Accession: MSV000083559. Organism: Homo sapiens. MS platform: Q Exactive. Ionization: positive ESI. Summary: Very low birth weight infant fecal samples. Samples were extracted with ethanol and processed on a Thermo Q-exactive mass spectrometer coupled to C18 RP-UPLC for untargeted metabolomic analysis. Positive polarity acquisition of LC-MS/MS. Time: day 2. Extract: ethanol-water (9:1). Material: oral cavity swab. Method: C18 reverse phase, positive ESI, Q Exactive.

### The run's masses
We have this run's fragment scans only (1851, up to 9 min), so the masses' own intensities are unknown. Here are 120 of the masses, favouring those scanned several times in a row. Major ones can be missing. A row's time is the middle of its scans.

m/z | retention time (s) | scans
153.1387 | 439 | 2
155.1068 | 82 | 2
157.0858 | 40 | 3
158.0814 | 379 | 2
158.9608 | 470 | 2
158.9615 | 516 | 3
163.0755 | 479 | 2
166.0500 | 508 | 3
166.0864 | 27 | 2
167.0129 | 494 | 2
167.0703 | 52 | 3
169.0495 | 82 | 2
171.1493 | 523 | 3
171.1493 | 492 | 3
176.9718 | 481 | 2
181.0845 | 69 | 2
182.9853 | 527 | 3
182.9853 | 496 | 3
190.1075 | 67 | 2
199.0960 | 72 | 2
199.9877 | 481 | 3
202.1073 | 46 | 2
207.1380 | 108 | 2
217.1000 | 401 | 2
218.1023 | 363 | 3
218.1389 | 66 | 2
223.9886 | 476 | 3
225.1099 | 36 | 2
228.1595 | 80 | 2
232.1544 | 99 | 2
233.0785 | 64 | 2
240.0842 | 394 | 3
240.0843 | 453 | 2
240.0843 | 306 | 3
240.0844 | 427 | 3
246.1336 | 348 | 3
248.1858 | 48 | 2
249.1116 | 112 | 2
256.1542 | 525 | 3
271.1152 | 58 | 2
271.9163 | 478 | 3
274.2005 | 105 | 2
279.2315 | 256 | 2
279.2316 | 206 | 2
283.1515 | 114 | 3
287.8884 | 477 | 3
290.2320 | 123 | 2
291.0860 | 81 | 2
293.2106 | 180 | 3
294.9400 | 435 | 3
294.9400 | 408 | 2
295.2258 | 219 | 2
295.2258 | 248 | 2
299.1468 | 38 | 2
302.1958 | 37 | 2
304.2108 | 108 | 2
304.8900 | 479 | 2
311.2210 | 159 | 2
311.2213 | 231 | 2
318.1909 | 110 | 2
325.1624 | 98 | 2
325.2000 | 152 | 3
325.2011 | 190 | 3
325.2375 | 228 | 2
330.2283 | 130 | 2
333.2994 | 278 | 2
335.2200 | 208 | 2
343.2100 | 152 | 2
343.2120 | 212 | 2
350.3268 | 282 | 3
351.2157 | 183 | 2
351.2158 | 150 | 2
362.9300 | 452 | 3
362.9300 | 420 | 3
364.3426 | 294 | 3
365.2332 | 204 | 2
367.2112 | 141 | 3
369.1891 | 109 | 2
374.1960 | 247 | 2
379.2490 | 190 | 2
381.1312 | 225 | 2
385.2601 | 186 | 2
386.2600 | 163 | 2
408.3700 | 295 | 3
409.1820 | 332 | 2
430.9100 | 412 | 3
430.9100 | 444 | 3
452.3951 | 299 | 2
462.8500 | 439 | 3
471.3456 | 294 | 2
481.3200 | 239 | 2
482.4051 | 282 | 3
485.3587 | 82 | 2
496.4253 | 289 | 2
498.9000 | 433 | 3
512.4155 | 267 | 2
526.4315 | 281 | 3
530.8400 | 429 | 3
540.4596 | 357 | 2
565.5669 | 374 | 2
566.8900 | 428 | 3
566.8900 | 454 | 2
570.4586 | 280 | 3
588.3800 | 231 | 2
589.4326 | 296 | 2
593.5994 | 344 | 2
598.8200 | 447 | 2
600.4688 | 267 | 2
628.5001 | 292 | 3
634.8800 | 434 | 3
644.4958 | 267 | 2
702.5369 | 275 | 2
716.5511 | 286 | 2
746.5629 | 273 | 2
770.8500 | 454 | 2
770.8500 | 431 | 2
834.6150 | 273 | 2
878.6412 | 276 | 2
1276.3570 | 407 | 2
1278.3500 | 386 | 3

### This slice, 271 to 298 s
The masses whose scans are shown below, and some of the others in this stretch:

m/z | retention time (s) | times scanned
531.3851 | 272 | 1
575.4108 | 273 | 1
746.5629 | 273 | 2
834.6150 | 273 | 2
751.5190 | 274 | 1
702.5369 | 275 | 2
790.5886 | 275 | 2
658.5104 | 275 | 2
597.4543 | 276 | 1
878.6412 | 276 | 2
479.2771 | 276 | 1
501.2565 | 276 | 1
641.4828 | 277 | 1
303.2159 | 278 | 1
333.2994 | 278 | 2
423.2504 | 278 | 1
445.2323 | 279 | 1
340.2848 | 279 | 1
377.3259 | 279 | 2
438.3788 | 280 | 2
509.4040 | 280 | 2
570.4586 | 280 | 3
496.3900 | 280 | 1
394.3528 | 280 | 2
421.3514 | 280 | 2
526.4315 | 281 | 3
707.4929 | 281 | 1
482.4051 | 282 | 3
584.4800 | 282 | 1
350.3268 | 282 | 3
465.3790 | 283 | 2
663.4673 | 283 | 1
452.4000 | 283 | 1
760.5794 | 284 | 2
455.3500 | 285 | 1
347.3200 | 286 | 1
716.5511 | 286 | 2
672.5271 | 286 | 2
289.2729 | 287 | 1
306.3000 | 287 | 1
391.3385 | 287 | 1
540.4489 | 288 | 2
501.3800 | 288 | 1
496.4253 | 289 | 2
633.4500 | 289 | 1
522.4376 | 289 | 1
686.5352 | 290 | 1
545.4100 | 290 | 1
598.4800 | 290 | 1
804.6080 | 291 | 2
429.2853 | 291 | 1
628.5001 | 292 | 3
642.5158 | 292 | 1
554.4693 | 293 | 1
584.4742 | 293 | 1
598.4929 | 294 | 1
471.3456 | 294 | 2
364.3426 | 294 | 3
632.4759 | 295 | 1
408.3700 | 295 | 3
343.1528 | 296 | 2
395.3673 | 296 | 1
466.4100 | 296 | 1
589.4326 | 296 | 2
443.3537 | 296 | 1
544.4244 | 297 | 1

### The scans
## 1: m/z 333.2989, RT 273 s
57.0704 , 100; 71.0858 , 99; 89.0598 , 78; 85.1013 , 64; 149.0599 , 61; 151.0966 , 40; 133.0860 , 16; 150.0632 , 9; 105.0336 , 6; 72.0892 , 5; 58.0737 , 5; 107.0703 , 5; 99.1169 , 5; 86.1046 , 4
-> [M+H]+ of C19H40O4; a weak lead is 2-[2-(2-tridecoxyethoxy)ethoxy]ethanol, CCCCCCCCCCCCCOCCOCCOCCO or something close to it. Confidence 0.64.
Peaks: 151.0966: C6H15O4+ (loss of C13H26) | 107.0703: C4H11O3+ | 99.1169: C7H15+ | 85.1013: C6H13+ | 71.0858: C5H11+ | 57.0704: C4H9+

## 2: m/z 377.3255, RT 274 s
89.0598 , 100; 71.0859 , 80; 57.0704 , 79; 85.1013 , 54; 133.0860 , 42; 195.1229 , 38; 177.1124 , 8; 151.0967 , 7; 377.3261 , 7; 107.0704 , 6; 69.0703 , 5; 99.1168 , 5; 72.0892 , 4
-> [M+H]+ of C21H44O5; a weak lead is 2-[2-[2-(2-tridecoxyethoxy)ethoxy]ethoxy]ethanol, CCCCCCCCCCCCCOCCOCCOCCOCCO or something close to it. Confidence 0.58. Likely class: Organooxygen compounds.
Peaks: 377.3261: C21H45O5+ (precursor) | 195.1229: C8H19O5+ (loss of C13H26) | 151.0967: C6H15O4+ | 107.0704: C4H11O3+ | 99.1168: C7H15+ | 85.1013: C6H13+ | 71.0859: C5H11+ | 69.0703: C5H9+ | 57.0704: C4H9+

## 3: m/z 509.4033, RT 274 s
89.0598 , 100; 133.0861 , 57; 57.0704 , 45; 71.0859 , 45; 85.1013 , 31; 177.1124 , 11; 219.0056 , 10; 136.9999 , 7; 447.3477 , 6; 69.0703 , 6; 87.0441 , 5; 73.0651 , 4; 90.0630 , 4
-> Tentative composition C27H57O8+. This ion alone may not settle the call. Confidence 0.57.
Peaks: 87.0441: C4H7O2+ | 85.1013: C6H13+ | 73.0651: C4H9O+ | 71.0859: C5H11+ | 69.0703: C5H9+ | 57.0704: C4H9+

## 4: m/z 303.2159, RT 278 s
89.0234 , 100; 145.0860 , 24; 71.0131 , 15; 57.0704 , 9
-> [M+H]+ of C16H30O5; best candidate, uncertain: dibutyl 2-butoxybutanedioate, CCCCOC(=O)CC(OCCCC)C(=O)OCCCC. Confidence 0.60.
Peaks: 145.0860: C7H13O3+ (loss of C9H18O2) | 89.0234: C3H5O3+ | 71.0131: C3H3O2+ | 57.0704: C4H9+
Possible structures for C16H30O5 [M+H]+ (probability): dibutyl 2-butoxybutanedioate, CCCCOC(=O)CC(OCCCC)C(=O)OCCCC, p=60% | bis(2-methylpropyl) 2-(2-methylpropoxy)butanedioate, CC(C)COC(=O)CC(OCC(C)C)C(=O)OCC(C)C, p=9% | none of these, p=31%

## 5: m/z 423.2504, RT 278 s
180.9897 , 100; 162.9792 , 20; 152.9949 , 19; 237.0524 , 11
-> [M+H]+ of C20H39O7P; best candidate, uncertain: dibutyl 2-dibutoxyphosphorylbutanedioate, CCCCOC(=O)CC(C(=O)OCCCC)P(=O)(OCCCC)OCCCC. Confidence 0.64.
Peaks: 237.0524: C8H14O6P+ (loss of C12H26O) | 180.9897: C4H6O6P+ | 162.9792: C4H4O5P+ | 152.9949: C3H6O5P+
Possible structures for C20H39O7P [M+H]+ (probability): dibutyl 2-dibutoxyphosphorylbutanedioate, CCCCOC(=O)CC(C(=O)OCCCC)P(=O)(OCCCC)OCCCC, p=64% | none of these, p=36%

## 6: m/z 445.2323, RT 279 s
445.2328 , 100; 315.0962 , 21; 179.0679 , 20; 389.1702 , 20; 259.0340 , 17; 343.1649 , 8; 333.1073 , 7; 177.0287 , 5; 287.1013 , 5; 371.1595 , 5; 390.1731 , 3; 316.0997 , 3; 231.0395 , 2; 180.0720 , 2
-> Elutes with scan 5, and together they fit one molecule, C20H39O7P, as [M+H]+ there and [M+Na]+ here. [M+Na]+ of C20H39O7P; best candidate, uncertain: dibutyl 2-dibutoxyphosphorylbutanedioate, CCCCOC(=O)CC(C(=O)OCCCC)P(=O)(OCCCC)OCCCC. Confidence 0.54. Likely class: Organic phosphonic acids and derivatives.
Peaks: 445.2328: C20H39NaO7P+ (precursor) | 389.1702: C16H31NaO7P+ (loss of C4H8) | 371.1595: C16H29NaO6P+ (loss of C4H10O) | 343.1649: C15H29NaO5P+ (loss of C5H10O2) | 333.1073: C12H23NaO7P+ (loss of C8H16) | 315.0962: C12H21NaO6P+ (loss of C8H18O) | 287.1013: C11H21NaO5P+ (loss of C9H18O2) | 259.0340: C8H13NaO6P+ (loss of C12H26O) | 231.0395: C7H13NaO5P+ | 179.0679: C8H12NaO3+ | 177.0287: C4H11NaO4P+
Possible structures for C20H39O7P [M+Na]+ (probability): dibutyl 2-dibutoxyphosphorylbutanedioate, CCCCOC(=O)CC(C(=O)OCCCC)P(=O)(OCCCC)OCCCC, p=54% | CC(C)COC(=O)CC(C(=O)OCC(C)C)P(=O)(OCC(C)C)OCC(C)C (in silico), p=6% | none of these, p=40%

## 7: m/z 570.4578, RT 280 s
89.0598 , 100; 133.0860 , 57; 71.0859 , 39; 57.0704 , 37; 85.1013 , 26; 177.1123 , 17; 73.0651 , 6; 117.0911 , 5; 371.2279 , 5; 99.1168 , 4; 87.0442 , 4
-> [M+NH4]+ of C29H60O9; a weak lead is CCCCCCCCCCCCCOCCOCCOCCOCCOCCOCCOCCOCCO or something close to it. Confidence 0.52. Likely class: Organooxygen compounds.
Peaks: 371.2279: C16H35O9+ (loss of C13H29N) | 177.1123: C8H17O4+ | 133.0860: C6H13O3+ | 117.0911: C6H13O2+ | 99.1168: C7H15+ | 89.0598: C4H9O2+ | 87.0442: C4H7O2+ | 85.1013: C6H13+ | 73.0651: C4H9O+ | 71.0859: C5H11+ | 57.0704: C4H9+
Possible structures for C29H60O9 [M+NH4]+ (probability): CCCCCCCCCCCCCOCCOCCOCCOCCOCCOCCOCCOCCO, p=41% | CC(C)CCCCCCCCCCOCCOCCOCCOCCOCCOCCOCCOCCO, p=10% | none of these, p=49%

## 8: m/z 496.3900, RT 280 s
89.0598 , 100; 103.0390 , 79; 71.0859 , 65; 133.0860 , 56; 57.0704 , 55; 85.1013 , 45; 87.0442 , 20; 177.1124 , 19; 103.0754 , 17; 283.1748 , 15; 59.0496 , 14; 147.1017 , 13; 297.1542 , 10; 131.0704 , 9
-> Small ions: 103.0390 C4H7O3+, 89.0598 C4H9O2+, 87.0442 C4H7O2+, 85.1013 C6H13+, 71.0859 C5H11+, 59.0496 C3H7O+, 57.0704 C4H9+. No formula scored well. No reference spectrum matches.

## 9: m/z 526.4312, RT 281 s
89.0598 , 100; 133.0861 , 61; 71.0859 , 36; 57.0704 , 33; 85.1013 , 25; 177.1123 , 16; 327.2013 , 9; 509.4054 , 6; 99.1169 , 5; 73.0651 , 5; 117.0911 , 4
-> [M+NH4]+ of C27H56O8; a weak lead is CCCCCCCCCCCCCOCCOCCOCCOCCOCCOCCOCCO or something close to it. Confidence 0.69.
Peaks: 509.4054: C27H57O8+ (loss of NH3) | 327.2013: C14H31O8+ (loss of C13H29N) | 117.0911: C6H13O2+ | 99.1169: C7H15+ | 85.1013: C6H13+ | 73.0651: C4H9O+ | 71.0859: C5H11+ | 57.0704: C4H9+

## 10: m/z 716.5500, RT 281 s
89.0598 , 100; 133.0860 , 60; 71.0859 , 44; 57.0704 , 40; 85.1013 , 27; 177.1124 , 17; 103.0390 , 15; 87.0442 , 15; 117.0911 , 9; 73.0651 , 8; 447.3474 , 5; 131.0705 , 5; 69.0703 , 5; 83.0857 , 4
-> [M+NH4]+ of C36H74O12; a weak lead is CCCCCCCCCCCCCCOCCOCCOCCOCCOCCOCCOCCOCCOCCOCCOCCO or something close to it. Confidence 0.56. Likely class: Organooxygen compounds.
Peaks: 177.1124: C8H17O4+ | 133.0860: C6H13O3+ | 131.0705: C6H11O3+ | 117.0911: C6H13O2+ | 103.0390: C4H7O3+ | 89.0598: C4H9O2+ | 87.0442: C4H7O2+ | 85.1013: C6H13+ | 83.0857: C6H11+ | 73.0651: C4H9O+ | 71.0859: C5H11+ | 69.0703: C5H9+ | 57.0704: C4H9+

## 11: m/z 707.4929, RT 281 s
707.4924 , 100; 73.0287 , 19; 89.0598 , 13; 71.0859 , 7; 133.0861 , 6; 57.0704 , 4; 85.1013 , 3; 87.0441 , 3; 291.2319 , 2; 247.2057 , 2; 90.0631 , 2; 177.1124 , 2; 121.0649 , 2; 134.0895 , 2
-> Small ions: 89.0598 C4H9O2+, 87.0441 C4H7O2+, 85.1013 C6H13+, 73.0287 C3H5O2+, 71.0859 C5H11+, 57.0704 C4H9+. Candidate ion formulas, none certain: C37H71O12+, score 0.31. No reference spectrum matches.

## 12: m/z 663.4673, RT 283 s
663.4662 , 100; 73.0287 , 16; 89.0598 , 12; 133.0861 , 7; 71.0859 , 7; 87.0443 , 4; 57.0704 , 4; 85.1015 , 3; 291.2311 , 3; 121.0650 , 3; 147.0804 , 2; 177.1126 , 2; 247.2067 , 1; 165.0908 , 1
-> [M+Na]+ of C33H68O11; a weak lead is C13-Alcohol-10-ethoxylate, CCCCCCCCCCCCCOCCOCCOCCOCCOCCOCCOCCOCCOCCOCCO or something close to it. Confidence 0.55. Likely class: Organooxygen compounds. This ion alone may not settle the call.
Peaks: 663.4662: C33H68NaO11+ (precursor) | 247.2067: C17H27O+ | 177.1126: C8H17O4+ | 165.0908: C10H13O2+ | 147.0804: C10H11O+ | 133.0861: C6H13O3+ | 121.0650: C8H9O+ | 89.0598: C4H9O2+ | 87.0443: C4H7O2+ | 85.1015: C6H13+ | 73.0287: C3H5O2+ | 71.0859: C5H11+ | 57.0704: C4H9+

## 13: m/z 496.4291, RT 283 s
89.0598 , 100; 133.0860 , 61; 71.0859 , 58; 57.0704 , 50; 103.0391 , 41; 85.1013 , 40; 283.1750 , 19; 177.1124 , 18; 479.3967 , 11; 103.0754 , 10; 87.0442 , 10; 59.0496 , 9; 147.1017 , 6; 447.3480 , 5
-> Small ions: 103.0391 C4H7O3+, 89.0598 C4H9O2+, 87.0442 C4H7O2+, 85.1013 C6H13+, 71.0859 C5H11+, 59.0496 C3H7O+, 57.0704 C4H9+. No formula scored well. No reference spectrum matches.

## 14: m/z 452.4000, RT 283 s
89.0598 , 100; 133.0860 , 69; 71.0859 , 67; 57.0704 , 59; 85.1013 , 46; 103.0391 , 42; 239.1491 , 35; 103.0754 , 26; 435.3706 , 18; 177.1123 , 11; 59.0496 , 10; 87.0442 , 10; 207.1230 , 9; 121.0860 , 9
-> Small ions: 121.0860 C5H13O3+, 103.0391 C4H7O3+, 89.0598 C4H9O2+, 87.0442 C4H7O2+, 85.1013 C6H13+, 71.0859 C5H11+, 59.0496 C3H7O+, 57.0704 C4H9+. No formula scored well. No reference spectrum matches.

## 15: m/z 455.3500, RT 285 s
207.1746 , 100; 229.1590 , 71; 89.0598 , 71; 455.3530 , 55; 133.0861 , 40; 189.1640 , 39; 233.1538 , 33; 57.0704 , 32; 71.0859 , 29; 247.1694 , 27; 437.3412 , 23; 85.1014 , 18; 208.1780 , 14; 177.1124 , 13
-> Tentative composition C30H47O3+. A better scan would help confirm this. Confidence 0.70.
Peaks: 455.3530: C30H47O3+ (precursor) | 437.3412: C30H45O2+ (loss of H2O) | 247.1694: C16H23O2+ | 233.1538: C15H21O2+ | 229.1590: C16H21O+ | 207.1746: C14H23O+ | 189.1640: C14H21+ | 85.1014: C6H13+ | 71.0859: C5H11+ | 57.0704: C4H9+

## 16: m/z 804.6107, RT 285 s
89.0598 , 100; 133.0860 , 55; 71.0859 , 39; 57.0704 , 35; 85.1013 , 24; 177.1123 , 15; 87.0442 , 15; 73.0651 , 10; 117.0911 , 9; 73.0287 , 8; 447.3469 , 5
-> [M+NH4]+ of C40H82O14; a weak lead is CCCCCCCCCCCCCCOCCOCCOCCOCCOCCOCCOCCOCCOCCOCCOCCOCCOCCO or something close to it. Confidence 0.52. Likely class: Organooxygen compounds.
Peaks: 177.1123: C8H17O4+ | 133.0860: C6H13O3+ | 117.0911: C6H13O2+ | 89.0598: C4H9O2+ | 87.0442: C4H7O2+ | 85.1013: C6H13+ | 73.0651: C4H9O+ | 73.0287: C3H5O2+ | 71.0859: C5H11+ | 57.0704: C4H9+

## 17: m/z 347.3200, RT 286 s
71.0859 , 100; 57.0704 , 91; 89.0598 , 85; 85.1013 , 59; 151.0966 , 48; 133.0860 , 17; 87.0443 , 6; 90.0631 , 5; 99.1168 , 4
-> Small ions: 89.0598 C4H9O2+, 87.0443 C4H7O2+, 85.1013 C6H13+, 71.0859 C5H11+, 57.0704 C4H9+. No formula scored well. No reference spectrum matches.

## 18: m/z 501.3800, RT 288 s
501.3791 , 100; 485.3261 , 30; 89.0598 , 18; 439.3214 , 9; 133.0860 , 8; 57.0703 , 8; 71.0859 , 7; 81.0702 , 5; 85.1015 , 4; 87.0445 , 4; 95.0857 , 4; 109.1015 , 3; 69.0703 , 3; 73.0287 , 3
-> Tentative composition C28H53O7+. A better scan would help confirm this. Confidence 0.61.
Peaks: 501.3791: C28H53O7+ (precursor) | 109.1015: C8H13+ | 95.0857: C7H11+ | 87.0445: C4H7O2+ | 85.1015: C6H13+ | 81.0702: C6H9+ | 73.0287: C3H5O2+ | 71.0859: C5H11+ | 69.0703: C5H9+ | 57.0703: C4H9+

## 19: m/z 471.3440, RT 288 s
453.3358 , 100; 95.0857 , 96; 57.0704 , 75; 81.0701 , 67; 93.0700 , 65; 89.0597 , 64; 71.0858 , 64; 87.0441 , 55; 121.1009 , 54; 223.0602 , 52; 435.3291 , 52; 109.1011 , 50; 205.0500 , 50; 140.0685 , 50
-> Tentative composition C30H47O4+. A better scan would help confirm this. Confidence 0.62.
Peaks: 453.3358: C30H45O3+ (loss of H2O) | 205.0500: C11H9O4+ | 121.1009: C9H13+ | 109.1011: C8H13+ | 95.0857: C7H11+ | 93.0700: C7H9+ | 87.0441: C4H7O2+ | 81.0701: C6H9+ | 71.0858: C5H11+ | 57.0704: C4H9+

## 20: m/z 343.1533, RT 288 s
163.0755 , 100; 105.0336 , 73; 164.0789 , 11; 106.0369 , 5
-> [M+H]+ of C20H22O5; best candidate, uncertain: Di(propylene glycol) dibenzoate, CC(COCC(C)OC(=O)c1ccccc1)OC(=O)c1ccccc1. Confidence 0.61. Likely class: Benzene and substituted derivatives.
Peaks: 163.0755: C10H11O2+ (loss of C10H12O3) | 105.0336: C7H5O+
Possible structures for C20H22O5 [M+H]+ (probability): Di(propylene glycol) dibenzoate, CC(COCC(C)OC(=O)c1ccccc1)OC(=O)c1ccccc1, p=61% | 2-(2-benzoyloxypropoxy)propyl benzoate, CC(COC(=O)c1ccccc1)OCC(C)OC(=O)c1ccccc1, p=11% | 3-(3-benzoyloxypropoxy)propyl benzoate, O=C(OCCCOCCCOC(=O)c1ccccc1)c1ccccc1, p=10% | 2-(1-benzoyloxypropan-2-yloxy)propyl benzoate, CC(COC(=O)c1ccccc1)OC(C)COC(=O)c1ccccc1, p=9% | none of these, p=9%

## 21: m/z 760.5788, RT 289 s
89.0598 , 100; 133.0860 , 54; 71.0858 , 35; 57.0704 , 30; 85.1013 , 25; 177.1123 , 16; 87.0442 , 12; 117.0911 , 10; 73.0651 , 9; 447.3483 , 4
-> [M+NH4]+ of C38H78O13; a weak lead is CCCCCCCCCCCCCCOCCOCCOCCOCCOCCOCCOCCOCCOCCOCCOCCOCCO or something close to it. Confidence 0.53.
Peaks: 177.1123: C8H17O4+ | 133.0860: C6H13O3+ | 117.0911: C6H13O2+ | 89.0598: C4H9O2+ | 87.0442: C4H7O2+ | 85.1013: C6H13+ | 73.0651: C4H9O+ | 71.0858: C5H11+ | 57.0704: C4H9+

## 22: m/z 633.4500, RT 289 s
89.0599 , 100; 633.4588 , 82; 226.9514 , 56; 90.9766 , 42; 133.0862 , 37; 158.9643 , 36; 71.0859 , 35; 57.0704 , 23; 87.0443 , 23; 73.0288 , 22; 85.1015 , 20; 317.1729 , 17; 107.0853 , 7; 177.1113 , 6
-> Likely formula C32H66O10 ([M+Na]+, ion C32H66NaO10+). This ion alone may not settle the call. Confidence 0.70.
Peaks: 633.4588: C32H66NaO10+ (precursor) | 177.1113: C8H17O4+ | 133.0862: C6H13O3+ | 107.0853: C8H11+ | 89.0599: C4H9O2+ | 87.0443: C4H7O2+ | 85.1015: C6H13+ | 73.0288: C3H5O2+ | 71.0859: C5H11+ | 57.0704: C4H9+

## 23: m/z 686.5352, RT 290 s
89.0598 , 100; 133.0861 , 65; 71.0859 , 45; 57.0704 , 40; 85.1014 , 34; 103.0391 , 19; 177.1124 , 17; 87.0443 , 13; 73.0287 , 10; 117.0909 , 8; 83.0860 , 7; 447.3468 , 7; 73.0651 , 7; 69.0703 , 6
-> Small ions: 103.0391 C4H7O3+, 89.0598 C4H9O2+, 87.0443 C4H7O2+, 85.1014 C6H13+, 83.0860 C6H11+, 73.0651 C4H9O+, 73.0287 C3H5O2+, 71.0859 C5H11+, 69.0703 C5H9+, 57.0704 C4H9+. No formula scored well. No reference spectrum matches.

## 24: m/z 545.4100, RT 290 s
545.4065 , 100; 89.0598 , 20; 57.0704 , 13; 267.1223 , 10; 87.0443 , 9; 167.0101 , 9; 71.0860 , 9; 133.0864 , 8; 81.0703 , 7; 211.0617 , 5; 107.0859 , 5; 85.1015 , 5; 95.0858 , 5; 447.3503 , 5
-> Small ions: 133.0864 C6H13O3+, 107.0859 C8H11+, 95.0858 C7H11+, 89.0598 C4H9O2+, 87.0443 C4H7O2+, 85.1015 C6H13+, 81.0703 C6H9+, 71.0860 C5H11+, 57.0704 C4H9+. No formula scored well. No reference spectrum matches.

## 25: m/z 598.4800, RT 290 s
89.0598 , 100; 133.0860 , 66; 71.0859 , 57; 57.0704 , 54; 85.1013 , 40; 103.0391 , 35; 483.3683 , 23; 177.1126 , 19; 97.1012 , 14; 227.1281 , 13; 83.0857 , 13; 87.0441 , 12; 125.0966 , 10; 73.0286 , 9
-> Small ions: 125.0966 C8H13O+, 103.0391 C4H7O3+, 97.1012 C7H13+, 89.0598 C4H9O2+, 87.0441 C4H7O2+, 85.1013 C6H13+, 83.0857 C6H11+, 73.0286 C3H5O2+, 71.0859 C5H11+, 57.0704 C4H9+. No formula scored well. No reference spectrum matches.

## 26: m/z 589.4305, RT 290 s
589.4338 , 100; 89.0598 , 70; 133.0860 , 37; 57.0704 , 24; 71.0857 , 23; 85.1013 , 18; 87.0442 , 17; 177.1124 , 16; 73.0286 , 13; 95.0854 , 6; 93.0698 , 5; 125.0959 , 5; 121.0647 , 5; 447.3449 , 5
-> Small ions: 95.0854 C7H11+, 93.0698 C7H9+, 89.0598 C4H9O2+, 87.0442 C4H7O2+, 85.1013 C6H13+, 73.0286 C3H5O2+, 71.0857 C5H11+, 57.0704 C4H9+. Candidate ion formulas, none certain: C32H61O9+, score 0.47. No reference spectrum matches.

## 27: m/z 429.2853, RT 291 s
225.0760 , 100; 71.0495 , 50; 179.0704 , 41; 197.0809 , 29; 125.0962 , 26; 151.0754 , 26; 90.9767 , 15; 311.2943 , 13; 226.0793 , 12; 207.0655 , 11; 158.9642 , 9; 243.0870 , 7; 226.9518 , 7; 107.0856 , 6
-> Likely formula C23H40O7 ([M+H]+, ion C23H41O7+). Confidence 0.89.
Peaks: 311.2943: C20H39O2+ (loss of C3H2O5) | 243.0870: C11H15O6+ (loss of C12H26O) | 225.0760: C11H13O5+ | 207.0655: C11H11O4+ | 197.0809: C10H13O4+ | 179.0704: C10H11O3+ | 151.0754: C9H11O2+ | 125.0962: C8H13O+ | 107.0856: C8H11+ | 71.0495: C4H7O+

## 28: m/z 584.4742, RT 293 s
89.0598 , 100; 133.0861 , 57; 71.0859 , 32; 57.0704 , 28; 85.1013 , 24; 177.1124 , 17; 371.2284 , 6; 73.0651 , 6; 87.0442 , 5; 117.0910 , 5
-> [M+NH4]+ of C30H62O9; a weak lead is CCCCCCCCCCCCCCOCCOCCOCCOCCOCCOCCOCCOCCO or something close to it. Confidence 0.51.
Peaks: 371.2284: C16H35O9+ | 177.1124: C8H17O4+ | 133.0861: C6H13O3+ | 117.0910: C6H13O2+ | 89.0598: C4H9O2+ | 87.0442: C4H7O2+ | 85.1013: C6H13+ | 73.0651: C4H9O+ | 71.0859: C5H11+ | 57.0704: C4H9+

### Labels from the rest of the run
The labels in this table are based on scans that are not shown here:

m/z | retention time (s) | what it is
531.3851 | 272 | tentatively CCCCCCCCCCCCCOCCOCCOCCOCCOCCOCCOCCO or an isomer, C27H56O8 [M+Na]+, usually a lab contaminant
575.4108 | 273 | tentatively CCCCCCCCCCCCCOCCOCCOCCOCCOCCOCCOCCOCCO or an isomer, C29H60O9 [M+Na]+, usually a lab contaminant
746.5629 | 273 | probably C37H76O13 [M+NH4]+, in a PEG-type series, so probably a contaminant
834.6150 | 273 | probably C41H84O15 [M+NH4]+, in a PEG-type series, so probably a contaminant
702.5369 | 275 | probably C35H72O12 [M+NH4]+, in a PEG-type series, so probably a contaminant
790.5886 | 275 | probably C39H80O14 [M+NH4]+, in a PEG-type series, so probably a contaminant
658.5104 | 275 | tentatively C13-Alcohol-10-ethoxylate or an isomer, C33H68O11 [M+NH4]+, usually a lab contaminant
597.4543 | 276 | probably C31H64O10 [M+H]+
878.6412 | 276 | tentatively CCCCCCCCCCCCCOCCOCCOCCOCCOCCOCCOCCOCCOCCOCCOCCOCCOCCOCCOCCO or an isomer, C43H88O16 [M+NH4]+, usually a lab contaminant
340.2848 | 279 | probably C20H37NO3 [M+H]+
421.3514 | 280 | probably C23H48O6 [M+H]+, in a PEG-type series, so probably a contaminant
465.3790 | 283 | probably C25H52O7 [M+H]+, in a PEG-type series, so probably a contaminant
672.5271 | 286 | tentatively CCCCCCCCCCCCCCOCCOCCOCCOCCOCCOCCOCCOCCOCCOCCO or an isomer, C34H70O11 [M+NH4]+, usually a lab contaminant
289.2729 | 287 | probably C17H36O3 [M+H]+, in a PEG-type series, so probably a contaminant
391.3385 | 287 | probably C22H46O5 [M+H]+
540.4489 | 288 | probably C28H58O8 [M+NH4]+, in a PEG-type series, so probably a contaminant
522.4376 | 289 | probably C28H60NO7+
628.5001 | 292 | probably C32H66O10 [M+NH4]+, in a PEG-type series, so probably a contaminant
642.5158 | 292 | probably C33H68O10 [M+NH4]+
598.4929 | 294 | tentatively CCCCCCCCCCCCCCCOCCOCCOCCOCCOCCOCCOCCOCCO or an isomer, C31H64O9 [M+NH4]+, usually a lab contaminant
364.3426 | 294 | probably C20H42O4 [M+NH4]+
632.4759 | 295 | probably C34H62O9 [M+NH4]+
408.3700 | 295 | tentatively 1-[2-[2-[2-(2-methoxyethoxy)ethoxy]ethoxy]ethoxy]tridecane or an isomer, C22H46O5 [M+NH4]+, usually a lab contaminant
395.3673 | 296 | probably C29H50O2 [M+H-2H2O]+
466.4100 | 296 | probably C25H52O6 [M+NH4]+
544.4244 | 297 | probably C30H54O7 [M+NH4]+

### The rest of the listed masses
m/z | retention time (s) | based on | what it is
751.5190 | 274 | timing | probably [M+Na]+ of the molecule that gives 746.5629 (C37H76O13), in a PEG-type series, so probably a contaminant
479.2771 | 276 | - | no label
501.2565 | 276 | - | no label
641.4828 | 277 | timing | probably [M+H]+ of the molecule that gives 658.5104 (tentatively C13-Alcohol-10-ethoxylate or an isomer), usually a lab contaminant
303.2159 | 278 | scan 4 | tentatively dibutyl 2-butoxybutanedioate, C16H30O5 [M+H]+, usually a lab contaminant
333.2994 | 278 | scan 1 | tentatively 2-[2-(2-tridecoxyethoxy)ethoxy]ethanol or an isomer, C19H40O4 [M+H]+, usually a lab contaminant
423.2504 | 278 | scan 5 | tentatively dibutyl 2-dibutoxyphosphorylbutanedioate, C20H39O7P [M+H]+, usually a lab contaminant
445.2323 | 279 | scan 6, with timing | probably [M+Na]+ of the molecule that gives 423.2504 (tentatively dibutyl 2-dibutoxyphosphorylbutanedioate), usually a lab contaminant
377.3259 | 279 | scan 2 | tentatively 2-[2-[2-(2-tridecoxyethoxy)ethoxy]ethoxy]ethanol or an isomer, C21H44O5 [M+H]+, usually a lab contaminant
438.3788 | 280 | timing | probably [M+NH4]+ of the molecule that gives 421.3514 (C23H48O6), in a PEG-type series, so probably a contaminant
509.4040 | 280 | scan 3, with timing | probably [M+H]+ of the molecule that gives 526.4315 (tentatively CCCCCCCCCCCCCOCCOCCOCCOCCOCCOCCOCCO or an isomer), usually a lab contaminant
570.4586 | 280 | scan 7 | tentatively CCCCCCCCCCCCCOCCOCCOCCOCCOCCOCCOCCOCCO or an isomer, C29H60O9 [M+NH4]+, usually a lab contaminant
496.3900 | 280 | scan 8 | no label
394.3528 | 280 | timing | probably [M+NH4]+ of the molecule that gives 377.3259 (C21H44O5), usually a lab contaminant
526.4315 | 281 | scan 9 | tentatively CCCCCCCCCCCCCOCCOCCOCCOCCOCCOCCOCCO or an isomer, C27H56O8 [M+NH4]+, usually a lab contaminant
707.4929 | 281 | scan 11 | no label
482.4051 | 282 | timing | probably [M+NH4]+ of the molecule that gives 465.3790 (C25H52O7), in a PEG-type series, so probably a contaminant
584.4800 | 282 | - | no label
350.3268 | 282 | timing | probably [M+NH4]+ of the molecule that gives 333.2994 (tentatively 2-[2-(2-tridecoxyethoxy)ethoxy]ethanol or an isomer), usually a lab contaminant
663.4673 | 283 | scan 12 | tentatively C13-Alcohol-10-ethoxylate or an isomer, C33H68O11 [M+Na]+, usually a lab contaminant
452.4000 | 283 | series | likely a PEG-type polymer or detergent, in a series with steps of C2H4O
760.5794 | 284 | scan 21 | tentatively CCCCCCCCCCCCCCOCCOCCOCCOCCOCCOCCOCCOCCOCCOCCOCCOCCO or an isomer, C38H78O13 [M+NH4]+, usually a lab contaminant
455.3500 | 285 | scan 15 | tentatively C30H47O3+
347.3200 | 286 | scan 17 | no label
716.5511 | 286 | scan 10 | tentatively CCCCCCCCCCCCCCOCCOCCOCCOCCOCCOCCOCCOCCOCCOCCOCCO or an isomer, C36H74O12 [M+NH4]+, usually a lab contaminant
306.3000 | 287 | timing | probably [M+NH4]+ of the molecule that gives 289.2729 (C17H36O3), in a PEG-type series, so probably a contaminant
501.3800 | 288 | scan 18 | tentatively C28H53O7+
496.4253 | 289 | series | likely a PEG-type polymer or detergent, in a series with steps of C2H4O
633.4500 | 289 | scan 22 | probably C32H66O10 [M+Na]+
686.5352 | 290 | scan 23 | no label
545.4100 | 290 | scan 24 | no label
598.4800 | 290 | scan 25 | no label
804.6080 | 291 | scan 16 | tentatively CCCCCCCCCCCCCCOCCOCCOCCOCCOCCOCCOCCOCCOCCOCCOCCOCCOCCO or an isomer, C40H82O14 [M+NH4]+, usually a lab contaminant
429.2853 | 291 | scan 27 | probably C23H40O7 [M+H]+
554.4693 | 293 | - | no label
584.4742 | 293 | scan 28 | tentatively CCCCCCCCCCCCCCOCCOCCOCCOCCOCCOCCOCCOCCO or an isomer, C30H62O9 [M+NH4]+, usually a lab contaminant
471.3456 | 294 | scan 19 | tentatively C30H47O4+
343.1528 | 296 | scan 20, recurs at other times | tentatively Di(propylene glycol) dibenzoate, C20H22O5 [M+H]+, usually a lab contaminant (perhaps background, or a peak's tail)
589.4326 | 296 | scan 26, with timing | probably [M+Na]+ of the molecule that gives 584.4742 (tentatively CCCCCCCCCCCCCCOCCOCCOCCOCCOCCOCCOCCOCCO or an isomer), usually a lab contaminant
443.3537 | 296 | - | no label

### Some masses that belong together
- At 273 s, 2 masses probably come from one molecule, C37H76O13, in a PEG-type series, so probably a contaminant: 746.5629 [M+NH4]+ and 751.5190 [M+Na]+.
- At 275 s, 2 masses probably come from one molecule, tentatively C13-Alcohol-10-ethoxylate or an isomer (C33H68O11), usually a lab contaminant: 658.5104 [M+NH4]+ and 641.4828 [M+H]+.
- At 278 s, 2 masses probably come from one molecule, tentatively 2-[2-(2-tridecoxyethoxy)ethoxy]ethanol or an isomer (C19H40O4), usually a lab contaminant: 333.2994 [M+H]+ and 350.3268 [M+NH4]+.
- At 278 s, 2 masses probably come from one molecule, tentatively dibutyl 2-dibutoxyphosphorylbutanedioate (C20H39O7P), usually a lab contaminant: 423.2504 [M+H]+ and 445.2323 [M+Na]+.
- At 279 s, 2 masses probably come from one molecule, tentatively 2-[2-[2-(2-tridecoxyethoxy)ethoxy]ethoxy]ethanol or an isomer (C21H44O5), usually a lab contaminant: 377.3259 [M+H]+ and 394.3528 [M+NH4]+.
- At 280 s, 2 masses probably come from one molecule, C23H48O6, in a PEG-type series, so probably a contaminant: 421.3514 [M+H]+ and 438.3788 [M+NH4]+.
- At 281 s, 2 masses probably come from one molecule, tentatively CCCCCCCCCCCCCOCCOCCOCCOCCOCCOCCOCCO or an isomer (C27H56O8), usually a lab contaminant: 526.4315 [M+NH4]+ and 509.4040 [M+H]+.
- At 283 s, 2 masses probably come from one molecule, C25H52O7, in a PEG-type series, so probably a contaminant: 465.3790 [M+H]+ and 482.4051 [M+NH4]+.
- At 287 s, 2 masses probably come from one molecule, C17H36O3, in a PEG-type series, so probably a contaminant: 289.2729 [M+H]+ and 306.3000 [M+NH4]+.
- At 293 s, 2 masses probably come from one molecule, tentatively CCCCCCCCCCCCCCOCCOCCOCCOCCOCCOCCOCCOCCO or an isomer (C30H62O9), usually a lab contaminant: 584.4742 [M+NH4]+ and 589.4326 [M+Na]+.